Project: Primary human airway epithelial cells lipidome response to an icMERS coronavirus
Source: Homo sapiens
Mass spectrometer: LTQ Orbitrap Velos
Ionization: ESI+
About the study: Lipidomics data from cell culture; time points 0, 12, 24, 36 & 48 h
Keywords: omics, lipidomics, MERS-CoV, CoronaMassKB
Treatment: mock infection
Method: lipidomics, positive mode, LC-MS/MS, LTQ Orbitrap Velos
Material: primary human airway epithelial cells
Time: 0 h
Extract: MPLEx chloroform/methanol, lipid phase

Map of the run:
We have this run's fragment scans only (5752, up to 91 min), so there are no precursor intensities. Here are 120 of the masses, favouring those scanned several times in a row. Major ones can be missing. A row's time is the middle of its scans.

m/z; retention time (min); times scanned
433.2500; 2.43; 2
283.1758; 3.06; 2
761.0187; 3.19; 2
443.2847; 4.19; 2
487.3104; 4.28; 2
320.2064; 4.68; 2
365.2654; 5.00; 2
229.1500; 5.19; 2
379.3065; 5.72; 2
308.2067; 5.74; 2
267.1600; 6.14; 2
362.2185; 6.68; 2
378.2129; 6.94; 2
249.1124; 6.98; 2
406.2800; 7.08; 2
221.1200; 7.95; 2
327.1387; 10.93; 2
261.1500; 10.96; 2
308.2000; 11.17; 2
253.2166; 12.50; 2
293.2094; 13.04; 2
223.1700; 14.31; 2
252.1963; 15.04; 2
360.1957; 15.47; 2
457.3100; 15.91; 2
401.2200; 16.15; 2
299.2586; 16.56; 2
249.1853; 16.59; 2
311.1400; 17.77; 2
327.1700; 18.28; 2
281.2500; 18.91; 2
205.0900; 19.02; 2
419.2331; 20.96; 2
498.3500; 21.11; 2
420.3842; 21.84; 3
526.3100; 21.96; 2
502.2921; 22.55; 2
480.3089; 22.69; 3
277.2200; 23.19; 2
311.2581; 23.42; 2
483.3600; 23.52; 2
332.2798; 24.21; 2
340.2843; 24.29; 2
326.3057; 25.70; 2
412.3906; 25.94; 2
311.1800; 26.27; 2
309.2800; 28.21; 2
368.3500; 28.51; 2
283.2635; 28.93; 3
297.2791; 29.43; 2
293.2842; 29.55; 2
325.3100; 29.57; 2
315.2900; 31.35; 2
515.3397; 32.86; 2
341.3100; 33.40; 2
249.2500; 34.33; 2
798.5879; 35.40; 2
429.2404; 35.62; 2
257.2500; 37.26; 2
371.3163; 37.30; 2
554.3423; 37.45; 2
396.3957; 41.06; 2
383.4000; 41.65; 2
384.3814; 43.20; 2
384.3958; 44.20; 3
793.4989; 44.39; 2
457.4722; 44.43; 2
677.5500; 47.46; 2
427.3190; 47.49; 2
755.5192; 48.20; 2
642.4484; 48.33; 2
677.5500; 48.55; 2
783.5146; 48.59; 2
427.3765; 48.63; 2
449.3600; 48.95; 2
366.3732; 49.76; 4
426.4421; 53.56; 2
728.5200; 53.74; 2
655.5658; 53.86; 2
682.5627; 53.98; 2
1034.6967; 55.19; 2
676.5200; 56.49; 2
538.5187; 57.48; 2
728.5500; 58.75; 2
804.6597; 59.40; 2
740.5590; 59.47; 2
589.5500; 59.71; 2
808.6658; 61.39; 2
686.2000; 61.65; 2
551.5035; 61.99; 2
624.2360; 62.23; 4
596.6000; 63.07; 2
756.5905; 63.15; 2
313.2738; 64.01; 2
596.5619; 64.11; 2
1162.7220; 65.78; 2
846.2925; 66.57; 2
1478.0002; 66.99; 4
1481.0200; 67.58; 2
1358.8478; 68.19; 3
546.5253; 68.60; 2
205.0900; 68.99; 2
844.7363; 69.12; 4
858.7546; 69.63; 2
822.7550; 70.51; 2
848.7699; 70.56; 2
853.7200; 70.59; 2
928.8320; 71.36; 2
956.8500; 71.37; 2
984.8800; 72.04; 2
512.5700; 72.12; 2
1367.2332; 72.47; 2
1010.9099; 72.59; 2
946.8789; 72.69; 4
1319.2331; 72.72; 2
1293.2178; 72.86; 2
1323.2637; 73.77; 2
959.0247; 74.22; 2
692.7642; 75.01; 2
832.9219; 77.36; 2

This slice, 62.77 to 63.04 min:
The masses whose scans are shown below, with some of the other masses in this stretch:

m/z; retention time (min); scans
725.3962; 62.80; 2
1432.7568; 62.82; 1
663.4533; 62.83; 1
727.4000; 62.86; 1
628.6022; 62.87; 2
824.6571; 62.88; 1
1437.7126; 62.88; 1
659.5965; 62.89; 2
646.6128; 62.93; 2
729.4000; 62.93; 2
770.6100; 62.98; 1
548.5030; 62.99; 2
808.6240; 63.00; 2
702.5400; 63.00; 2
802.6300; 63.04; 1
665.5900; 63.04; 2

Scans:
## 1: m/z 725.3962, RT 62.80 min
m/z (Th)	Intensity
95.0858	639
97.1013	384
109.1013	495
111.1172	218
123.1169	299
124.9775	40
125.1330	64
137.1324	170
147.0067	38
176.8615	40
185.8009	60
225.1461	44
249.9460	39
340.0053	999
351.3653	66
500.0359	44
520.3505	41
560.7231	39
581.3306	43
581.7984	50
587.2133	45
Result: Small ions: 137.1324 C10H17+, 125.1330 C9H17+, 123.1169 C9H15+, 111.1172 C8H15+, 109.1013 C8H13+, 97.1013 C7H13+, 95.0858 C7H11+.

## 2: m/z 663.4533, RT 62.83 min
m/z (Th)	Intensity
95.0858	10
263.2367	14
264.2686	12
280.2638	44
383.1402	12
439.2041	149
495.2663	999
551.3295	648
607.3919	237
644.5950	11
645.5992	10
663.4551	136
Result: C42H63O4P, seen as [M+H]+. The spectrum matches Tris(2,4-di-tert-butylphenyl)phosphate, c1cc(C(C)(C)C)cc(C(C)(C)C)c1OP(=O)(Oc1ccc(C(C)(C)C)cc1C(C)(C)C)Oc1ccc(C(C)(C)C)cc1C(C)(C)C (MSI level 2). Stereochemistry is not determined. (Organic phosphoric acids and derivatives).
Assigned peaks:
663.4551: precursor
607.3919: C38H56O4P+
551.3295: C34H48O4P+
495.2663: C30H40O4P+
439.2041: C26H32O4P+
383.1402: C22H24O4P+

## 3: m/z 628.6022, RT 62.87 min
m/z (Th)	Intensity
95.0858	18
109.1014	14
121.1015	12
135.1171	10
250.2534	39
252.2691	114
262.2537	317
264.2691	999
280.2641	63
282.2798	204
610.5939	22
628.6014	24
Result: Ion formula C42H78NO2+; adduct and structure open. Estimated probability 0.99. Likely class: Sphingolipids.
Assigned peaks:
628.6014: precursor
282.2798: C18H36NO+
280.2641: C18H34NO+
264.2691: C18H34N+
262.2537: C18H32N+
252.2691: C17H34N+

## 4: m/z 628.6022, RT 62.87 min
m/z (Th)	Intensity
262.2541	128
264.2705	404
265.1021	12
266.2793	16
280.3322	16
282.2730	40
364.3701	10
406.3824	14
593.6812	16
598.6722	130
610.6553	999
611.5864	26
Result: Ion formula C42H78NO2+; adduct and structure open. This scan alone may not settle the call. Much of the strong signal is not assigned to this ion.

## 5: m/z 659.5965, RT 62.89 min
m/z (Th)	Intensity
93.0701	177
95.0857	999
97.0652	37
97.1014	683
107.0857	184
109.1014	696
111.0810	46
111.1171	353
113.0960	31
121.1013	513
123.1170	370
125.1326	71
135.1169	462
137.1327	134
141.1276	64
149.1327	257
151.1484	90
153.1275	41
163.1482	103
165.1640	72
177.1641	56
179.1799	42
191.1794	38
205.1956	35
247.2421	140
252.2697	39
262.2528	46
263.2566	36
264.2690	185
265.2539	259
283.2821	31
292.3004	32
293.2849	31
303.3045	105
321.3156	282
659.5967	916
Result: Ion formula probably C43H79O4+.
Assigned peaks:
659.5967: precursor
321.3156: C22H41O+
303.3045: C22H39+
265.2539: C18H33O+
247.2421: C18H31+
179.1799: C13H23+
177.1641: C13H21+
165.1640: C12H21+
163.1482: C12H19+
153.1275: C10H17O+
151.1484: C11H19+
149.1327: C11H17+
141.1276: C9H17O+
137.1327: C10H17+
135.1169: C10H15+
125.1326: C9H17+
123.1170: C9H15+
121.1013: C9H13+
111.1171: C8H15+
111.0810: C7H11O+
109.1014: C8H13+
107.0857: C8H11+
97.1014: C7H13+
95.0857: C7H11+
93.0701: C7H9+

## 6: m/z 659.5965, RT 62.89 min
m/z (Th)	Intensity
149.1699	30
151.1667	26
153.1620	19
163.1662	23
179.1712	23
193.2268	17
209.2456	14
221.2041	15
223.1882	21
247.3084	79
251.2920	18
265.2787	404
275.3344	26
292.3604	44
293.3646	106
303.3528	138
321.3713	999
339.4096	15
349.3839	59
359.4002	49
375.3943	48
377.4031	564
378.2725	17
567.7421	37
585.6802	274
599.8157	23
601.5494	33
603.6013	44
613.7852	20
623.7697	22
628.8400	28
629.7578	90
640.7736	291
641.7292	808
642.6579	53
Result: Ion formula C43H79O4+; adduct and structure open. This scan alone may not settle the call.

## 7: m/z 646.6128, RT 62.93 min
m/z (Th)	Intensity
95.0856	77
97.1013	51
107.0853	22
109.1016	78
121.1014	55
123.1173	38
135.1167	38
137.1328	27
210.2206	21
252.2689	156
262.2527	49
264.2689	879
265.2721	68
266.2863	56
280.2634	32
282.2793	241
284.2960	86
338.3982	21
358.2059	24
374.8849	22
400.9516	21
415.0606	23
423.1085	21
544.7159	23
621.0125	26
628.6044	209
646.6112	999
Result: [M+H]+ of Cer 18:1;O2/24:2, C42H79NO3 (rule-based lipid annotation). Double-bond positions are not determined.
Assigned peaks:
646.6112: precursor
628.6044: C42H78NO2+
284.2960: C18H38NO+
282.2793: C18H36NO+
266.2863: C18H36N+
264.2689: C18H34N+
262.2527: C18H32N+
252.2689: C17H34N+
135.1167: C10H15+
123.1173: C9H15+
121.1014: C9H13+
109.1016: C8H13+
97.1013: C7H13+
95.0856: C7H11+

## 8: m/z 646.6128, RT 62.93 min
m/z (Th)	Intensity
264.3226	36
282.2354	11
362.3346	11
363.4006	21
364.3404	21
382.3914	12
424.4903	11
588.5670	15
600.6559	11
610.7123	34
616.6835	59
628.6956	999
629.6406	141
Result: Ion formula C42H80NO3+; adduct and structure open. This scan alone may not settle the call. Much of the strong signal is not assigned to this ion.

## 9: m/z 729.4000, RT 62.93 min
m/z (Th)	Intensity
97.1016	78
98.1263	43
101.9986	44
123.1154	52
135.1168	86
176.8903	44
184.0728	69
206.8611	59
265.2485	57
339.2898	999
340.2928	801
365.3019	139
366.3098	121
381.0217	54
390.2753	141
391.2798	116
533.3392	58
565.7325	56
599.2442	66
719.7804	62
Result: Small ions: 135.1168 C10H15+, 97.1016 C7H13+.

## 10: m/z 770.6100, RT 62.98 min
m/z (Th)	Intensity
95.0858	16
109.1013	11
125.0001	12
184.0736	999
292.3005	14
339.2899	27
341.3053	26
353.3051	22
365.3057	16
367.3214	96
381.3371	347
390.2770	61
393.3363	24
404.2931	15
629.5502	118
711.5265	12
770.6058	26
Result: ether phosphatidylcholine; PC O-36:3; C44H84NO7P; [M+H]+. Only the total of carbons and double bonds is known.
Assigned peaks:
770.6058: precursor
629.5502: C41H73O4+
390.2770: C20H41NO4P+
381.3371: C24H45O3+
367.3214: C23H43O3+
184.0736: C5H15NO4P+

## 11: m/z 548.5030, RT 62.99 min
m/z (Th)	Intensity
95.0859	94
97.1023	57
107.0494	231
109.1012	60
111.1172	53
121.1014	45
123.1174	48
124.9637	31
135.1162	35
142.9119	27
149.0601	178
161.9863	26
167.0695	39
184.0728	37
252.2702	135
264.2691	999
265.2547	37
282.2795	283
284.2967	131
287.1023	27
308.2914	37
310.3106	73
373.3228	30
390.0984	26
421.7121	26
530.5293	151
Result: ceramide; Cer 18:1;O2/17:2; C35H65NO3; [M+H]+. Double-bond positions are not determined.
Assigned peaks:
310.3106: C20H40NO+
284.2967: C18H38NO+
282.2795: C18H36NO+
264.2691: C18H34N+
252.2702: C17H34N+
149.0601: C9H9O2+
123.1174: C9H15+
121.1014: C9H13+
111.1172: C8H15+
109.1012: C8H13+
107.0494: C7H7O+
97.1023: C7H13+
95.0859: C7H11+

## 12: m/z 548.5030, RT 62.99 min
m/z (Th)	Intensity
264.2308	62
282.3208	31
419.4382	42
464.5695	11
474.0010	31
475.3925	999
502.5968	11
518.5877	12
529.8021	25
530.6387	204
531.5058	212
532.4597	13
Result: Ion formula probably C35H66NO3+. This scan alone may not settle the call. Much of the strong signal is not assigned to this ion.

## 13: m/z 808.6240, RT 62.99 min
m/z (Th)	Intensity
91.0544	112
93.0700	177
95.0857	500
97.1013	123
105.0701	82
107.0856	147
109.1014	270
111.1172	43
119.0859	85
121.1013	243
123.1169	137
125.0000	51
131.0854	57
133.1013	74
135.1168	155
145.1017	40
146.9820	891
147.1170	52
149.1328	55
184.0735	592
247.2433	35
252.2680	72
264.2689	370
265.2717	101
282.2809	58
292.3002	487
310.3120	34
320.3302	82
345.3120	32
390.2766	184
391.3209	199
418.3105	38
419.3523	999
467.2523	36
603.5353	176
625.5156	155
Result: Ion formula C47H87NO7P+; adduct and structure open. Estimated probability 0.96. Likely class: Glycerophospholipids.
Assigned peaks:
625.5156: C34H74O7P+
603.5353: C39H71O4+
419.3523: C27H47O3+
391.3209: C25H43O3+
390.2766: C20H41NO4P+
320.3302: C22H42N+
292.3002: C20H38N+
282.2809: C18H36NO+
264.2689: C18H34N+
252.2680: C17H34N+
184.0735: C5H15NO4P+
149.1328: C11H17+
147.1170: C11H15+
135.1168: C10H15+
133.1013: C10H13+
131.0854: C10H11+
125.0000: C2H6O4P+
123.1169: C9H15+
121.1013: C9H13+
119.0859: C9H11+
111.1172: C8H15+
109.1014: C8H13+
107.0856: C8H11+
105.0701: C8H9+
97.1013: C7H13+
95.0857: C7H11+
93.0700: C7H9+
91.0544: C7H7+

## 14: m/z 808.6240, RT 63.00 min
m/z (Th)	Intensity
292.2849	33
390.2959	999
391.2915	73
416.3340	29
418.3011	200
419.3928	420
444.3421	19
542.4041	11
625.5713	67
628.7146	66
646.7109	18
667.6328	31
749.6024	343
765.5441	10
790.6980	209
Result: Ion formula C47H87NO7P+; adduct and structure open. This scan alone may not settle the call.

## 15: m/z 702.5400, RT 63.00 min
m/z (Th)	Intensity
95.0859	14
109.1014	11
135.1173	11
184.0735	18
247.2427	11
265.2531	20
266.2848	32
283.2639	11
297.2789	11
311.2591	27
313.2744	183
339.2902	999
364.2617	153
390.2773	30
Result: Likely formula C39H76NO7P ([M+H]+, ion C39H77NO7P+). Estimated probability 0.98. Likely class: Glycerophospholipids.
Assigned peaks:
364.2617: C18H39NO4P+
339.2902: C21H39O3+
313.2744: C19H37O3+

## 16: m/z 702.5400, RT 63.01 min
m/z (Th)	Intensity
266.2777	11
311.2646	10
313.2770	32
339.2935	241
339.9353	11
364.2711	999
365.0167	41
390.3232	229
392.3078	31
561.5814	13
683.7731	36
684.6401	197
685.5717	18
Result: Ion formula probably C39H77NO7P+.

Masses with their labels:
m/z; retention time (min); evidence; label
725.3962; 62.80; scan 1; no label
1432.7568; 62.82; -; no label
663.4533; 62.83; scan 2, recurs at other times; putatively Tris(2,4-di-tert-butylphenyl)phosphate, C42H63O4P [M+H]+, usually a lab contaminant (perhaps background, or a peak's tail)
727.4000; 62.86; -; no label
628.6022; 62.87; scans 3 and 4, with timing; probably [M+H-H2O]+ of the molecule that gives 646.6128 (Cer 18:1;O2/24:2)
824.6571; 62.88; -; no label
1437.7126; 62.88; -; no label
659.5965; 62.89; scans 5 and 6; tentatively C43H79O4+
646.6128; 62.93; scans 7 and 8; Cer 18:1;O2/24:2, C42H79NO3 [M+H]+
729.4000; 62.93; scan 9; no label
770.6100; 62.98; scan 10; PC O-36:3, C44H84NO7P [M+H]+
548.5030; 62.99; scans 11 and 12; Cer 18:1;O2/17:2, C35H65NO3 [M+H]+
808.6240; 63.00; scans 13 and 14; C47H87NO7P+
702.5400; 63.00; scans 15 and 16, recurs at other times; probably C39H76NO7P [M+H]+ (perhaps background, or a peak's tail)
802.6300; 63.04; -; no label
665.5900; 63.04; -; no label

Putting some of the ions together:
- At 62.93 min, 2 masses probably come from one molecule, Cer 18:1;O2/24:2 (C42H79NO3): 646.6128 [M+H]+ and 628.6022 [M+H-H2O]+.